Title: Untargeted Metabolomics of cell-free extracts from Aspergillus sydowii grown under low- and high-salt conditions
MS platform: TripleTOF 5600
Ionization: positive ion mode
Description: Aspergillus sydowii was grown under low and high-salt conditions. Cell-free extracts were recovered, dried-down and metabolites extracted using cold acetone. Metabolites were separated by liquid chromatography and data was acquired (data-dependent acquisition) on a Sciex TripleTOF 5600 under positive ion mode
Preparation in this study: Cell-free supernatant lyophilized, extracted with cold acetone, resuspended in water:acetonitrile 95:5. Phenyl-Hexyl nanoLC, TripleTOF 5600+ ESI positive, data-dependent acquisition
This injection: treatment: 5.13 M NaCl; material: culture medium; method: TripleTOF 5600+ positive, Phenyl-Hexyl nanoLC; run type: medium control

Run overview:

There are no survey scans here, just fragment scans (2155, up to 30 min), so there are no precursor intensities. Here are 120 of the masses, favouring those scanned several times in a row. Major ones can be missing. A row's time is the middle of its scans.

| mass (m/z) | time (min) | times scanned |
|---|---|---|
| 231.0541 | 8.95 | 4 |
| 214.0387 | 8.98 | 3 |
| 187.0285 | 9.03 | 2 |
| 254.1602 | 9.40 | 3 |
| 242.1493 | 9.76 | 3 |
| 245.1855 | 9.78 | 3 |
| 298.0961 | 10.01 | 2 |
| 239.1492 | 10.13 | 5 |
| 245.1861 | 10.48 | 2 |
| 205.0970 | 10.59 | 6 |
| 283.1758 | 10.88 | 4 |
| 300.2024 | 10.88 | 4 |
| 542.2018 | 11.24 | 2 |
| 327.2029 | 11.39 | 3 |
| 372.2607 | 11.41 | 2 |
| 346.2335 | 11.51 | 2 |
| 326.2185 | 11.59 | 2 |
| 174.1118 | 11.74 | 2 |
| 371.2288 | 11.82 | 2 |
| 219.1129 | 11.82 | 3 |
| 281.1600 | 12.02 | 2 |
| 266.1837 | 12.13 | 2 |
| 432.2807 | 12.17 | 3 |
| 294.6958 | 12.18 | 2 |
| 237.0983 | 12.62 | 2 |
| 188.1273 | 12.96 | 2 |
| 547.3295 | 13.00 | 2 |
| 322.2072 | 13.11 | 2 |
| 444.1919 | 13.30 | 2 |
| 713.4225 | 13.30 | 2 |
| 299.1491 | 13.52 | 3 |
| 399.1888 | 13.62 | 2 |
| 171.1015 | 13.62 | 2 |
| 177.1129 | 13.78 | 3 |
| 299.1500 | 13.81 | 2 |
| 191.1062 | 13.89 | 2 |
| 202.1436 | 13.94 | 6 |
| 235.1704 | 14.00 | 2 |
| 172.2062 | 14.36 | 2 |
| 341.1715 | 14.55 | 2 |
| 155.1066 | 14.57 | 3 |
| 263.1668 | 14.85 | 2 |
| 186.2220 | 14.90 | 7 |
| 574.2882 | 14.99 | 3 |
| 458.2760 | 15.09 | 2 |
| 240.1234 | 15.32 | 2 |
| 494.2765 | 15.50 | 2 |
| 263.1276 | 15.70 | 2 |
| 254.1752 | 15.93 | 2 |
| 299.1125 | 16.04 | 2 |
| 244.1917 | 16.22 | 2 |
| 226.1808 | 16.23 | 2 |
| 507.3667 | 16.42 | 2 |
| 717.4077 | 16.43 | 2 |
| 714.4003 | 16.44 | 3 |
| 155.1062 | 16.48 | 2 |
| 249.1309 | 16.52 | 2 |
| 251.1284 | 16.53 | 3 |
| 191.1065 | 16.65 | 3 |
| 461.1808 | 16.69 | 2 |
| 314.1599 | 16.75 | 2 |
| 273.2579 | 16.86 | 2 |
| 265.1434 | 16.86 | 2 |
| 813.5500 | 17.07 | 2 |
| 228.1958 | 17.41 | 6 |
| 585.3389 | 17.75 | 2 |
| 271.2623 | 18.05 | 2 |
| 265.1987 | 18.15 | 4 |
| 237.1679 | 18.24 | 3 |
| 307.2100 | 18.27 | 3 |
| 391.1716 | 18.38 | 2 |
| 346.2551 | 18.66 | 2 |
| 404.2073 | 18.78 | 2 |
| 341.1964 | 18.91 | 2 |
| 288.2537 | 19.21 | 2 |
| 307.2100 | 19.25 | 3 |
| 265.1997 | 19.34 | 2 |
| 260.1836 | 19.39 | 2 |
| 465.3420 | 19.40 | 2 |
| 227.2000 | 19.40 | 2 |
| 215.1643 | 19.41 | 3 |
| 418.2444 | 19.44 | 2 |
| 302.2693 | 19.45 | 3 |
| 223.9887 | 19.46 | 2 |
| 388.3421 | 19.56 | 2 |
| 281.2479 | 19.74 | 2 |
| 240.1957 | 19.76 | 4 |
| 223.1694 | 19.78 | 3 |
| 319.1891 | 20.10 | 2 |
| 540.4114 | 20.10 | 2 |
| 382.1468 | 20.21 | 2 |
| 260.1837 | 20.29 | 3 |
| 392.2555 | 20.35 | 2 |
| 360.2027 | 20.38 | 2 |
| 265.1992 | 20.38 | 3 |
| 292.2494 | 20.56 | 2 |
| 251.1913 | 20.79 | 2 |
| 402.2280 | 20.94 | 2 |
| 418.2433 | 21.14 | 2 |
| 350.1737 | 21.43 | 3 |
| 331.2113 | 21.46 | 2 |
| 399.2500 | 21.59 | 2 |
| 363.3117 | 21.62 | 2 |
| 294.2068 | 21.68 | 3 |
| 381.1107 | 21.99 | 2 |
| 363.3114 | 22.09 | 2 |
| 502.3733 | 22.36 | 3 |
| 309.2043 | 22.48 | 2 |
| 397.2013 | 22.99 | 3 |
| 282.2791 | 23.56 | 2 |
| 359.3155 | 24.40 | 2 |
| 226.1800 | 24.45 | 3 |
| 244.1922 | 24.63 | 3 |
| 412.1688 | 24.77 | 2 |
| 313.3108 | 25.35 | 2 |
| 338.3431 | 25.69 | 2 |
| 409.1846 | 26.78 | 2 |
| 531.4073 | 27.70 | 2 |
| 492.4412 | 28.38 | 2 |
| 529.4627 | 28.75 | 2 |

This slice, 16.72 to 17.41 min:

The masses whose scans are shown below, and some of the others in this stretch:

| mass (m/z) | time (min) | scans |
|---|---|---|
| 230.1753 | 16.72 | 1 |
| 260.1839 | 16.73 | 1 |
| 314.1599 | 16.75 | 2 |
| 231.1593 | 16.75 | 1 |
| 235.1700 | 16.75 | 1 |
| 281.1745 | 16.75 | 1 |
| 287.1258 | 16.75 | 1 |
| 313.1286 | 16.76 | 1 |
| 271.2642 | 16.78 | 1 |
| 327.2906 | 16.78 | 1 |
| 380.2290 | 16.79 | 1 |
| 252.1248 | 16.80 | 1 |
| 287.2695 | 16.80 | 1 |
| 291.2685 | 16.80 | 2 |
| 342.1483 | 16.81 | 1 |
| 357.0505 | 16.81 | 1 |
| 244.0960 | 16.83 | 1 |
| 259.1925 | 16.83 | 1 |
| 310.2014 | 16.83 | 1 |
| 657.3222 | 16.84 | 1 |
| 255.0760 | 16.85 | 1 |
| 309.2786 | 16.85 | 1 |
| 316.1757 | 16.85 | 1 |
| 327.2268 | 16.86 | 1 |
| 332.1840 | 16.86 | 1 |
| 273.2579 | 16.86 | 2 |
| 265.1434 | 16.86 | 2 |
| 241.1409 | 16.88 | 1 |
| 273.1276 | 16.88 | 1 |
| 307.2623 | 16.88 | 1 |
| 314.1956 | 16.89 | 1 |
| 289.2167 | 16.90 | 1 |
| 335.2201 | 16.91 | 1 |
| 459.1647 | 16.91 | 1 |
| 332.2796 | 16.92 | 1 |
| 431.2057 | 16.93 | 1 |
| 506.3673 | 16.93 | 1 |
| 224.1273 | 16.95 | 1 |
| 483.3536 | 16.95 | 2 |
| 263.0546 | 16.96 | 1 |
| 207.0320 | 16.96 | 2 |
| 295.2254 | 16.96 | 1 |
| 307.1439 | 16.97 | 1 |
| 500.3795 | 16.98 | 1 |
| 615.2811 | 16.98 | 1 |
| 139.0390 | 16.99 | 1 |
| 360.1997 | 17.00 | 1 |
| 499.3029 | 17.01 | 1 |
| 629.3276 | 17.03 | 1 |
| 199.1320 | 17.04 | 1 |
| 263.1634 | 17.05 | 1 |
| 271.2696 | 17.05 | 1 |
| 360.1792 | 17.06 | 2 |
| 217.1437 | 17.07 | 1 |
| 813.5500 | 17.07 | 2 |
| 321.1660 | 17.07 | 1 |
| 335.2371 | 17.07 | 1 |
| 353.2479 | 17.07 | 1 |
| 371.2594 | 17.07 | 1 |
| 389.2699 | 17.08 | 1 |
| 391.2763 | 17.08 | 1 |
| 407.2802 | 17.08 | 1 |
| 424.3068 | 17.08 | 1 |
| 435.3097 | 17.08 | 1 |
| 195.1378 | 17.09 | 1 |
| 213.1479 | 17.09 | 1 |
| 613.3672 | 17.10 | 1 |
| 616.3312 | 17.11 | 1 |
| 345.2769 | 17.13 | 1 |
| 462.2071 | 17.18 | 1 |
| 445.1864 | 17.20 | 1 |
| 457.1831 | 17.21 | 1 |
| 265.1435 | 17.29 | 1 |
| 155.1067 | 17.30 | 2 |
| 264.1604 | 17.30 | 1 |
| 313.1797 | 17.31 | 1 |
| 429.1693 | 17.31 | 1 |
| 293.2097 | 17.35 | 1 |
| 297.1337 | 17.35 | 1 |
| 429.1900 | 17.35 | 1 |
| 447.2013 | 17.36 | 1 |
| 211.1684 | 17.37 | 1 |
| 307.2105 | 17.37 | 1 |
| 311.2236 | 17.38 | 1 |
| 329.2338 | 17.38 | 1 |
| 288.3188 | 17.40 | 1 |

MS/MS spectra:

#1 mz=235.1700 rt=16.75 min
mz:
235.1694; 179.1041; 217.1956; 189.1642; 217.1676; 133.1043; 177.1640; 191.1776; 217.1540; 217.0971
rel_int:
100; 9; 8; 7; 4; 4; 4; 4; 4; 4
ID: Best ion formula, uncertain: C15H23O2+.

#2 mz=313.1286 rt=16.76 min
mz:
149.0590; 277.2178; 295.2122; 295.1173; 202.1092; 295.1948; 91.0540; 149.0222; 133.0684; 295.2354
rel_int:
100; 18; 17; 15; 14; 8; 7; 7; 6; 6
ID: Best ion formula, uncertain: C15H21O7+. This spectrum alone may not be enough to confirm it.

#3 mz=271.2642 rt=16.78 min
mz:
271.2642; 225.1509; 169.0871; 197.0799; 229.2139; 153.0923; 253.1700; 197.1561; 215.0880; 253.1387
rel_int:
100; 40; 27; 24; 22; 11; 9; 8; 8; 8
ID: Best ion formula, uncertain: C17H35O2+. This scan alone may not settle the call.

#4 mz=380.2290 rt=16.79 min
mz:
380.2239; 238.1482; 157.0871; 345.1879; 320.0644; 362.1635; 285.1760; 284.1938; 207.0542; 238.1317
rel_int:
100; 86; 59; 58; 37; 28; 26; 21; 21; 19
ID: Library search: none. No confident formula. Low-mass fragments fit 157.0871 C8H13O3+.

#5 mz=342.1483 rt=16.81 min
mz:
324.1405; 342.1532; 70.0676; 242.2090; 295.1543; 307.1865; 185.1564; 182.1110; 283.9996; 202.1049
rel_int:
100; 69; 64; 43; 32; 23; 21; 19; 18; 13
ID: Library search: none. No confident formula. Precursor loses H2O to 324.1405.

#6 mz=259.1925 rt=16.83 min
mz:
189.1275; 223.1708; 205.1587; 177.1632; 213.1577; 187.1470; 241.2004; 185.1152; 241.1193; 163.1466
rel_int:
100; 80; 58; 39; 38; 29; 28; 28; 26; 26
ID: Best ion formula, uncertain: C14H27O4+. This scan alone may not settle the call.

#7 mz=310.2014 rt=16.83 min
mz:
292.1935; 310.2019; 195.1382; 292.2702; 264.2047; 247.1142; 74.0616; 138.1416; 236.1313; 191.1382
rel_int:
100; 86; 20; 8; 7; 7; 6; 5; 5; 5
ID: Likely formula C17H27NO4 ([M+H]+, ion C17H28NO4+). This scan alone may not settle the call.
Peak formulas, by exact mass: 310.2019 precursor; 292.1935 C17H26NO3+ (loss of H2O); 195.1382 C12H19O2+

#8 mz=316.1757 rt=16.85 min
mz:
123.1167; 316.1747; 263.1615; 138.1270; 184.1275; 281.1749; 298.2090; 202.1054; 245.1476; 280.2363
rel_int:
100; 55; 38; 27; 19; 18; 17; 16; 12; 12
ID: Best ion formula, uncertain: C15H26NO6+.

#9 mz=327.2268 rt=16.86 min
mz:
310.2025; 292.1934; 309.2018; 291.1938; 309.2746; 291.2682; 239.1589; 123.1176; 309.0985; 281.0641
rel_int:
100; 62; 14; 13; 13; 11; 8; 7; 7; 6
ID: Comes out with scan 7, and together they fit one molecule, C17H27NO4, as [M+H]+ there and [M+NH4]+ here. That would make the ion C17H31N2O4+.
Peak formulas, by exact mass: 310.2025 C17H28NO4+ (loss of NH3); 292.1934 C17H26NO3+ (loss of H2O + NH3); 123.1176 C9H15+

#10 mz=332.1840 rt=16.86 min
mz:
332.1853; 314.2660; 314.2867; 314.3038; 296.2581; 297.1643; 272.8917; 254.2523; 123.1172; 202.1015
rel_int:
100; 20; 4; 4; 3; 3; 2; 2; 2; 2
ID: Elutes with scan 7, and the two masses fit one molecule, C17H27NO4, as [M+H]+ there and [M+Na]+ here. So this ion is probably C17H27NNaO4+.

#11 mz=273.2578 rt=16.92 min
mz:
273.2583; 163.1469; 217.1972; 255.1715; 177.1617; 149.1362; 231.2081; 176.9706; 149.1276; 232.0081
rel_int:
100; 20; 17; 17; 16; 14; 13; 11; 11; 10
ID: Composition C20H33+; not identified further.

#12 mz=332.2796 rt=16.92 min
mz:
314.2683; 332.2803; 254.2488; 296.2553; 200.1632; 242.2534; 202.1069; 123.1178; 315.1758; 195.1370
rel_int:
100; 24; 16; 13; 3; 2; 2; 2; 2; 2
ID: Likely formula C18H37NO4 ([M+H]+, ion C18H38NO4+).
Peak formulas, by exact mass: 332.2803 precursor; 314.2683 C18H36NO3+ (loss of H2O); 254.2488 C16H32NO+ (loss of C2H6O3)

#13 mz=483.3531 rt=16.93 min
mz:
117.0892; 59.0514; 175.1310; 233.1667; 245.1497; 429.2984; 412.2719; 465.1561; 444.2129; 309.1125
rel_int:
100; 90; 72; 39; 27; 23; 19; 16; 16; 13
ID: Composition C24H51O9+; not identified further. Much of the strong signal is not assigned to this ion.

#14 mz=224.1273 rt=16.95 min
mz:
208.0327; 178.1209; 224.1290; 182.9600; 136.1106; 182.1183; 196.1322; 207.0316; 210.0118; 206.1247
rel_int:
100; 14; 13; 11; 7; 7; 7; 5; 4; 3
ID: Best ion formula, uncertain: C12H18NO3+. This scan alone may not settle the call. Much of the strong signal is not assigned to this ion.

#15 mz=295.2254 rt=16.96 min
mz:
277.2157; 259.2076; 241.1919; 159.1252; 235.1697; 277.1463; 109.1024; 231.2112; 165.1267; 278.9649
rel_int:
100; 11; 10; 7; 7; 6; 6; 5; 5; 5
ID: Likely formula C18H30O3 ([M+H]+, ion C18H31O3+).
Peak formulas, by exact mass: 277.2157 C18H29O2+ (loss of H2O); 259.2076 C18H27O+ (loss of 2 H2O); 235.1697 C15H23O2+ (loss of C3H8O); 231.2112 C17H27+ (loss of CH2O2 + H2O); 109.1024 C8H13+

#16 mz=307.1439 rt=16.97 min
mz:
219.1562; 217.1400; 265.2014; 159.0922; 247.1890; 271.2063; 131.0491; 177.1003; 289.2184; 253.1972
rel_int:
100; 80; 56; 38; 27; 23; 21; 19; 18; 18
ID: Best ion formula, uncertain: C19H19N2O2+. Much of the strong signal is not assigned to this ion.

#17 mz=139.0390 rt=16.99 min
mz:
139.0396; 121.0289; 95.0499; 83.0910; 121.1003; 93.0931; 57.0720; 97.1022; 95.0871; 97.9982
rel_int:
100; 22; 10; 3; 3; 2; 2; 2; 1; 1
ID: Likely formula C7H6O3 ([M+H]+, ion C7H7O3+). This scan alone may not settle the call.
Peak formulas, by exact mass: 139.0396 precursor; 121.0289 C7H5O2+ (loss of H2O); 95.0499 C6H7O+ (loss of CO2)

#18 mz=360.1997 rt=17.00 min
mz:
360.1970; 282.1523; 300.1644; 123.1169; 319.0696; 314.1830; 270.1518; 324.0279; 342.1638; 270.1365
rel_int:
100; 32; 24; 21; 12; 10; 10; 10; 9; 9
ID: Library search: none. No confident formula. Precursor loses C6H6 to 282.1523. Low-mass fragments fit 123.1169 C9H15+.

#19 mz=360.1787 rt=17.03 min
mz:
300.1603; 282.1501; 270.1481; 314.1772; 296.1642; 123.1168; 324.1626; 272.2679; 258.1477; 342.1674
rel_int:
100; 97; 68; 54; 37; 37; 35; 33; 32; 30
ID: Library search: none. Tentative formulas, best first: C20H26NO5+, score 0.68. Top candidate: [M+H]+ of C20H25NO5. Assuming C20H26NO5+: assigned ions: 324.1626 C20H22NO3+, 314.1772 C19H24NO3+, 300.1603 C18H22NO3+, 296.1642 C19H22NO2+, 282.1501 C18H20NO2+, 123.1168 C9H15+. Precursor loses C2H4O2 to 300.1603, CH2O2 + H2O to 296.1642.

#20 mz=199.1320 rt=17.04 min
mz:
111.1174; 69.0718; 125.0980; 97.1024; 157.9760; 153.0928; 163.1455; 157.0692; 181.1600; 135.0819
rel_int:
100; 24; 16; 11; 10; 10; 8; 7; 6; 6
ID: Likely formula C11H18O3 ([M+H]+, ion C11H19O3+). This scan alone may not settle the call.
Peak formulas, by exact mass: 153.0928 C9H13O2+ (loss of C2H6O); 135.0819 C9H11O+; 111.1174 C8H15+ (loss of C3H4O3); 97.1024 C7H13+

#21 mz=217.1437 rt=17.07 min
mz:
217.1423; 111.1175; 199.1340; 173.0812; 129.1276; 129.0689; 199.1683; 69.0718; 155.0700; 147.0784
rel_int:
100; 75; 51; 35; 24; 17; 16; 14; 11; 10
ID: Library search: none. Tentative formulas, best first: C11H21O4+, score 0.94. Top candidate: [M+H]+ of C11H20O4. Assuming C11H21O4+: fragment formulas: 199.1340 C11H19O3+, 173.0812 C8H13O4+, 155.0700 C8H11O3+, 129.1276 C8H17O+, 111.1175 C8H15+. Precursor loses H2O to 199.1340.

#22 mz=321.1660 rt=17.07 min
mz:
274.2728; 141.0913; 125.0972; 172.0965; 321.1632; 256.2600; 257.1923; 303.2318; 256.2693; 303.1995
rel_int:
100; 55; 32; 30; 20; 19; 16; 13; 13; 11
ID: Best ion formula, uncertain: C13H25N2O7+. This ion alone may not settle the call.

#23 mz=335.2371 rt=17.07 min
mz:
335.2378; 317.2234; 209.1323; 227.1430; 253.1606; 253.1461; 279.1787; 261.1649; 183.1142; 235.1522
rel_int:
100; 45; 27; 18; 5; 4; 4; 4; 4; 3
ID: Best ion formula, uncertain: C24H31O+. May be an in-source fragment.
Peak formulas, by exact mass: 335.2378 precursor; 261.1649 C20H21+ (loss of C4H10O); 253.1606 C18H21O+ (loss of C6H10); 227.1430 C16H19O+; 209.1323 C16H17+

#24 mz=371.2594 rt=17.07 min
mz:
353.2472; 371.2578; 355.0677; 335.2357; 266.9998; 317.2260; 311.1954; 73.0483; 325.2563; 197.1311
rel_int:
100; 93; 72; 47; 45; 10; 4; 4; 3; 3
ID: [M+H-2H2O]+ of C24H38O5; probably 7-Ketodeoxycholic acid, CC(CCC(=O)O)C1CCC2C3C(=O)CC4CC(O)CCC4(C)C3CC(O)C12C or a near isomer. Class: Steroids and steroid derivatives.
Peak formulas, by exact mass: 371.2578 precursor; 353.2472 C24H33O2+ (loss of H2O); 335.2357 C24H31O+ (loss of 2 H2O); 317.2260 C24H29+ (loss of 3 H2O)
Candidates for C24H38O5 [M+H-2H2O]+, with the chance of each: 7-Ketodeoxycholic acid, CC(CCC(=O)O)C1CCC2C3C(=O)CC4CC(O)CCC4(C)C3CC(O)C12C: 30%; none of these: 70%

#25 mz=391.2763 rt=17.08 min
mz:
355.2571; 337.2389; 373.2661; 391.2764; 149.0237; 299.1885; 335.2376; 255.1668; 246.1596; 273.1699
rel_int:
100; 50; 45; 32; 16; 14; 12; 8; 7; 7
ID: Best ion formula, uncertain: C24H37O4+. The selected precursor is its M+2 isotope peak.

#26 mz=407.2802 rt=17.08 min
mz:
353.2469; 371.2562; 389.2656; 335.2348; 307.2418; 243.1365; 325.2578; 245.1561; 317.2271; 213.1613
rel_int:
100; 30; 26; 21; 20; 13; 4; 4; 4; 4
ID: Elutes with scan 24, and the two masses fit one molecule, C24H38O5, as [M+H-2H2O]+ there and [M+H]+ here. Going by this scan only: [M+H]+ of C24H38O5; best candidate, uncertain: 3-alpha-7-beta-12-keto, CC(CCC(=O)O)C1CCC2C3C(O)CC4CC(O)CCC4(C)C3CC(=O)C12C. Class: Steroids and steroid derivatives. This scan alone may not settle the call.
Peak formulas, by exact mass: 353.2469 C24H33O2+ (loss of 3 H2O); 307.2418 C23H31+
Candidates for C24H38O5 [M+H]+, with the chance of each: 3-alpha-7-beta-12-keto, CC(CCC(=O)O)C1CCC2C3C(O)CC4CC(O)CCC4(C)C3CC(=O)C12C: 59%; 3alpha,12beta-Dihydroxy-11-oxo-5beta-cholan-24-oic Acid, CC(CCC(=O)O)C1CCC2C3CCC4CC(O)CCC4(C)C3C(=O)C(O)C12C: 4%; 3alpha,9alpha-Dihydroxy-11-oxo-5beta-cholan-24-oic Acid, CC(CCC(=O)O)C1CCC2C3CCC4CC(O)CCC4(C)C3(O)C(=O)CC12C: 3%; CC(CCC(=O)O)C1CCC2C3C(O)C(=O)C4CC(O)CCC4(C)C3CCC12C: 3%; none of these: 31%

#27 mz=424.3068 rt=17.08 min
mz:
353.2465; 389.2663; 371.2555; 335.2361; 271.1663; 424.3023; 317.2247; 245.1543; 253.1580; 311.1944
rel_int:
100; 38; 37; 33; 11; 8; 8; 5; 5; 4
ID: Comes out with scan 24, and the two masses fit one molecule, C24H38O5, as [M+H-2H2O]+ there and [M+NH4]+ here. [M+NH4]+ of C24H38O5; best candidate, uncertain: 7-Ketodeoxycholic acid, CC(CCC(=O)O)C1CCC2C3C(=O)CC4CC(O)CCC4(C)C3CC(O)C12C.
Peak formulas, by exact mass: 353.2465 C24H33O2+; 335.2361 C24H31O+
Candidates for C24H38O5 [M+NH4]+, with the chance of each: 7-Ketodeoxycholic acid, CC(CCC(=O)O)C1CCC2C3C(=O)CC4CC(O)CCC4(C)C3CC(O)C12C: 64%; none of these: 36%

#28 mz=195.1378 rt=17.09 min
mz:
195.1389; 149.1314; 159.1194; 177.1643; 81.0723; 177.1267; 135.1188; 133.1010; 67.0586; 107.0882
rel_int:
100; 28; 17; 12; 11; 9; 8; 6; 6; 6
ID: Composition C12H19O2+; not identified further. This scan alone may not settle the call.

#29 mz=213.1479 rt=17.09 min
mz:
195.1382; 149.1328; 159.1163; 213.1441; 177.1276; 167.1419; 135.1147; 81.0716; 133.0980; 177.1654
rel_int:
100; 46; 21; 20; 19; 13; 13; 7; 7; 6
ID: Likely formula C12H20O3 ([M+H]+, ion C12H21O3+).
Peak formulas, by exact mass: 195.1382 C12H19O2+ (loss of H2O); 177.1276 C12H17O+ (loss of 2 H2O); 159.1163 C12H15+ (loss of 3 H2O); 149.1328 C11H17+ (loss of CH2O2 + H2O)
Candidates, with the chance of each: Dodecanedioic acid, O=C(O)CCCCCCCCCCC(=O)O as [M+H-H2O]+: 17%; oxacyclotridecane-2,9-dione, O=C1CCCCCCC(=O)OCCCC1 as [M+H]+: 5%; none of these: 78%

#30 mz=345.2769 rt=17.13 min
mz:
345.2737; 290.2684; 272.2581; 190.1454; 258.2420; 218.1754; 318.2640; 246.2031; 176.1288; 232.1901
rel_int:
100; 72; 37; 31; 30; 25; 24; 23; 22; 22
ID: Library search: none. Tentative formulas, best first: C18H37N2O4+, score 0.10.

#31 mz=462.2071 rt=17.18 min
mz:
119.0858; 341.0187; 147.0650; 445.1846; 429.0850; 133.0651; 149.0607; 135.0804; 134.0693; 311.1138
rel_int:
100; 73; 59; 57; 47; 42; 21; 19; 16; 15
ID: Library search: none. No confident formula. Precursor loses NH3 to 445.1846. Low-mass fragments fit 119.0858 C9H11+.

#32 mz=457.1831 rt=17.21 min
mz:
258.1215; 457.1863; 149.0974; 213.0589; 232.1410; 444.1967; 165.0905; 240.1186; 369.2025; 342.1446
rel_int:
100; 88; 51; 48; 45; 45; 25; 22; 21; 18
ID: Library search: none. No confident formula. Low-mass fragments fit 149.0974 C10H13O+.

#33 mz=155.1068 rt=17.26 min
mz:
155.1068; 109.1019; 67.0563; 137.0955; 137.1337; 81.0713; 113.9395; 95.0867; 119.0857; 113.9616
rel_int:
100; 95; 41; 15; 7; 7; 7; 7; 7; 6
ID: Likely formula C9H14O2 ([M+H]+, ion C9H15O2+).
Peak formulas, by exact mass: 155.1068 precursor; 137.0955 C9H13O+ (loss of H2O); 119.0857 C9H11+ (loss of 2 H2O); 109.1019 C8H13+ (loss of CH2O2); 95.0867 C7H11+ (loss of C2H4O2); 81.0713 C6H9+ (loss of C3H6O2)

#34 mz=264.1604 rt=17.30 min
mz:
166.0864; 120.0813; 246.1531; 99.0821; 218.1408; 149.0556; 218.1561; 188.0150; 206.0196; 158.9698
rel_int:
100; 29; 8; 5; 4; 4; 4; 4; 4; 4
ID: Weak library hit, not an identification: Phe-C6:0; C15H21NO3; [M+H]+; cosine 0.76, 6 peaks. Tentative formulas, best first: C15H22NO3+, score 0.96. Top candidate: [M+H]+ of C15H21NO3. Assuming C15H22NO3+: fragments: 166.0864 C9H12NO2+, 120.0813 C8H10N+.

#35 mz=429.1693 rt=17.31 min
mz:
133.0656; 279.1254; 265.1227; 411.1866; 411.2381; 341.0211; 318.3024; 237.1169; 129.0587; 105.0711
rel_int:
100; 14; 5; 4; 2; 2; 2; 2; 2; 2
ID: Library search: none. Tentative formulas, best first: C27H25O5+, score 0.58; C19H29N2O7S+, score 0.12. Assuming C27H25O5+: fragments: 279.1254 C15H19O5+, 265.1227 C18H17O2+, 133.0656 C9H9O+.

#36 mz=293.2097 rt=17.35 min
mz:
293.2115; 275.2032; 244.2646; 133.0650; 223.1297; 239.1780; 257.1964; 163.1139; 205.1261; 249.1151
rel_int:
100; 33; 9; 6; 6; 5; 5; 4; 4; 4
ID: Best ion formula, uncertain: C18H29O3+.
Peak formulas, by exact mass: 293.2115 precursor; 275.2032 C18H27O2+ (loss of H2O); 133.0650 C9H9O+

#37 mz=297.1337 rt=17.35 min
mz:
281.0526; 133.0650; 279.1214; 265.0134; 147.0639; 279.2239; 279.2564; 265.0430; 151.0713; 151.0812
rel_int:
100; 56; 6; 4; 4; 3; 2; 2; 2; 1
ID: Likely siloxane background ion.

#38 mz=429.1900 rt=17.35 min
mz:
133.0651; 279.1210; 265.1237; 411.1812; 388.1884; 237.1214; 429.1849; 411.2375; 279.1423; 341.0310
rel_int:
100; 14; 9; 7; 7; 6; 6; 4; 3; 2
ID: Best ion formula, uncertain: C24H29O7+.
Peak formulas, by exact mass: 411.1812 C24H27O6+ (loss of H2O); 265.1237 C18H17O2+; 133.0651 C9H9O+

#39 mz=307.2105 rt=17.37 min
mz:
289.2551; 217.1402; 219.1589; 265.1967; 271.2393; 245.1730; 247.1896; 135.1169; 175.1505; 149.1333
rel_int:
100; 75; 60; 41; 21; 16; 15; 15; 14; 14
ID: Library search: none. No confident formula. Precursor loses C2H4O2 to 247.1896. Low-mass fragments fit 149.1333 C11H17+, 135.1169 C10H15+.

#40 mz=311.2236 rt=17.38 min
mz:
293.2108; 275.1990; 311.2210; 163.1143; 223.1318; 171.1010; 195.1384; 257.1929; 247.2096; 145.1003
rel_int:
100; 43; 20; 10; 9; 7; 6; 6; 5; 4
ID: Likely formula C18H30O4 ([M+H]+, ion C18H31O4+). This scan alone may not settle the call.
Peak formulas, by exact mass: 311.2210 precursor; 293.2108 C18H29O3+ (loss of H2O); 257.1929 C18H25O+ (loss of 3 H2O); 195.1384 C12H19O2+; 171.1010 C9H15O3+

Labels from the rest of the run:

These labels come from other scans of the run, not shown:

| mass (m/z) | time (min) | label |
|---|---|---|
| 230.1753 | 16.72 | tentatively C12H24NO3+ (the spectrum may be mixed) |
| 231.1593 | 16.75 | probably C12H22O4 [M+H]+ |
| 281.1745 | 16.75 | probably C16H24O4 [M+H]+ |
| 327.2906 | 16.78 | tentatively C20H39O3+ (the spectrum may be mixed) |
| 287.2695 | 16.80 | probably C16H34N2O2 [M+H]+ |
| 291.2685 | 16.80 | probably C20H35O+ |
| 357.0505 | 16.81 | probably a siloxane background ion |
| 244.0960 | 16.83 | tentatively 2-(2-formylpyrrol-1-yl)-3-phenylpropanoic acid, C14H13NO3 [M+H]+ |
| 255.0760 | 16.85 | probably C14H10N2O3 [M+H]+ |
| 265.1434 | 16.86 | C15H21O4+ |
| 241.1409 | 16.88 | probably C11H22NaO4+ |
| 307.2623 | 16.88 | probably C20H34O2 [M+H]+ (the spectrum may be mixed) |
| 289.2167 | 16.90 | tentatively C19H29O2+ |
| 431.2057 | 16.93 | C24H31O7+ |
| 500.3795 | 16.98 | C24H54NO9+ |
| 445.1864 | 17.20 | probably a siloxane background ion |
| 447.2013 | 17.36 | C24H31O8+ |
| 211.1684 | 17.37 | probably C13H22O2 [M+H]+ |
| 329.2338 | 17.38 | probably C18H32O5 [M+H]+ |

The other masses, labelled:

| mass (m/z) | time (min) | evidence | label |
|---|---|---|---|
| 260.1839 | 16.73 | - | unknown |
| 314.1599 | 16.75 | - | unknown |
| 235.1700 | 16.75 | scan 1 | tentatively C15H23O2+ |
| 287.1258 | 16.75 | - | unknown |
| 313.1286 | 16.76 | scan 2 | tentatively C15H21O7+ |
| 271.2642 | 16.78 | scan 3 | tentatively C17H35O2+ |
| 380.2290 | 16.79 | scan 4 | unknown |
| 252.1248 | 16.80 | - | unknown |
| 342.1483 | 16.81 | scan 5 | unknown |
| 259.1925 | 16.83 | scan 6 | tentatively C14H27O4+ |
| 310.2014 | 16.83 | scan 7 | probably C17H27NO4 [M+H]+ |
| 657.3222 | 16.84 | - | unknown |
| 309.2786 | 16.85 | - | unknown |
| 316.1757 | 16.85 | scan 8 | tentatively C15H26NO6+ |
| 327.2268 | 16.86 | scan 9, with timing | probably [M+NH4]+ of the molecule that gives 310.2014 (C17H27NO4) |
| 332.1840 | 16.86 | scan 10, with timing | probably [M+Na]+ of the molecule that gives 310.2014 (C17H27NO4) |
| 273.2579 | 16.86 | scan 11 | probably C20H33+ |
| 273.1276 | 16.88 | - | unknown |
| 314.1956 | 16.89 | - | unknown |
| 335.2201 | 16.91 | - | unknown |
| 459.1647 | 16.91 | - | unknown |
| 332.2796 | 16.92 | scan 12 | probably C18H37NO4 [M+H]+ |
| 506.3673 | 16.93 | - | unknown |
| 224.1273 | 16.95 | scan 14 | tentatively C12H18NO3+ (the spectrum may be mixed) |
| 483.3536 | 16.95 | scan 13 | probably C24H51O9+ (the spectrum may be mixed) |
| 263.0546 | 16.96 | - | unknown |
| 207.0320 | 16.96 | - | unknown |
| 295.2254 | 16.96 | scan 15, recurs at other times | probably C18H30O3 [M+H]+ (perhaps background, or a peak's tail) |
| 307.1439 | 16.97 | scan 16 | tentatively C19H19N2O2+ (the spectrum may be mixed) |
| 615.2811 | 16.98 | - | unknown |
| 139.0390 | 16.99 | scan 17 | probably C7H6O3 [M+H]+ |
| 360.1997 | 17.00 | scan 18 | unknown |
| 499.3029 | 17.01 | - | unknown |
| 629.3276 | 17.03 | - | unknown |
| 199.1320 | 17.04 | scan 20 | probably C11H18O3 [M+H]+ |
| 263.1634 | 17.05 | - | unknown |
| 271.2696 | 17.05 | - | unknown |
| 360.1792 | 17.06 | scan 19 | unknown |
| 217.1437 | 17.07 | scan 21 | unknown |
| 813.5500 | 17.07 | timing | probably [2M+H]+ of the molecule that gives 371.2594 (likely 7-Ketodeoxycholic acid or an isomer) |
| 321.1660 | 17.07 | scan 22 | tentatively C13H25N2O7+ |
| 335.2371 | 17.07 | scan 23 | tentatively C24H31O+ |
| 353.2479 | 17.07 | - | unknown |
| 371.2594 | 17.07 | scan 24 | likely 7-Ketodeoxycholic acid or an isomer, C24H38O5 [M+H-2H2O]+ |
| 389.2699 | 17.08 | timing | probably [M+H-H2O]+ of the molecule that gives 371.2594 (likely 7-Ketodeoxycholic acid or an isomer) |
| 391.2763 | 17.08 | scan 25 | perhaps an isotope peak of C24H37O4+ |
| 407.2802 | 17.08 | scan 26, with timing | tentatively 3-alpha-7-beta-12-keto, C24H38O5 [M+H]+, though it may just be [M+H]+ of the molecule that gives 371.2594 (likely 7-Ketodeoxycholic acid or an isomer) |
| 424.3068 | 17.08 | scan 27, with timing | probably [M+NH4]+ of the molecule that gives 371.2594 (likely 7-Ketodeoxycholic acid or an isomer) |
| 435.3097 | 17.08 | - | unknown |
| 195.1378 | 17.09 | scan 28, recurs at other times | probably C12H19O2+ (perhaps background, or a peak's tail) |
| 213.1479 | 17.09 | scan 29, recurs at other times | probably C12H20O3 [M+H]+ (perhaps background, or a peak's tail) |
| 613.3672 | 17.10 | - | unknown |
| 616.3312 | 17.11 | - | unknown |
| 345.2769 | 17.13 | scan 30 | unknown |
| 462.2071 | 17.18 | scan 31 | unknown |
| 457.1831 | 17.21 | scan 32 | unknown |
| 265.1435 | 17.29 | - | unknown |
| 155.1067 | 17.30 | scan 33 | probably C9H14O2 [M+H]+ |
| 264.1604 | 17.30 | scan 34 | unknown |
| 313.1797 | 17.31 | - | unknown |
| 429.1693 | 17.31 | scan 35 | unknown |
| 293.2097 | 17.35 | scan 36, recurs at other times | tentatively C18H29O3+ (perhaps background, or a peak's tail) |
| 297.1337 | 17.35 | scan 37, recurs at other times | probably a siloxane background ion (perhaps background, or a peak's tail) |
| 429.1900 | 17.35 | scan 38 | tentatively C24H29O7+ |
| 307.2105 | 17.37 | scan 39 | unknown |
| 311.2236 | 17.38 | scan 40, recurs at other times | probably C18H30O4 [M+H]+ (perhaps background, or a peak's tail) |
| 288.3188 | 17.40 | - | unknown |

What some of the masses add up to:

- At 16.83 min, 3 masses probably come from one molecule, C17H27NO4: 310.2014 [M+H]+, 332.1840 [M+Na]+ and 327.2268 [M+NH4]+.
- At 17.07 min, 4 masses probably come from one molecule, likely 7-Ketodeoxycholic acid or an isomer (C24H38O5): 371.2594 [M+H-2H2O]+, 424.3068 [M+NH4]+, 389.2699 [M+H-H2O]+ and 813.5500 [2M+H]+.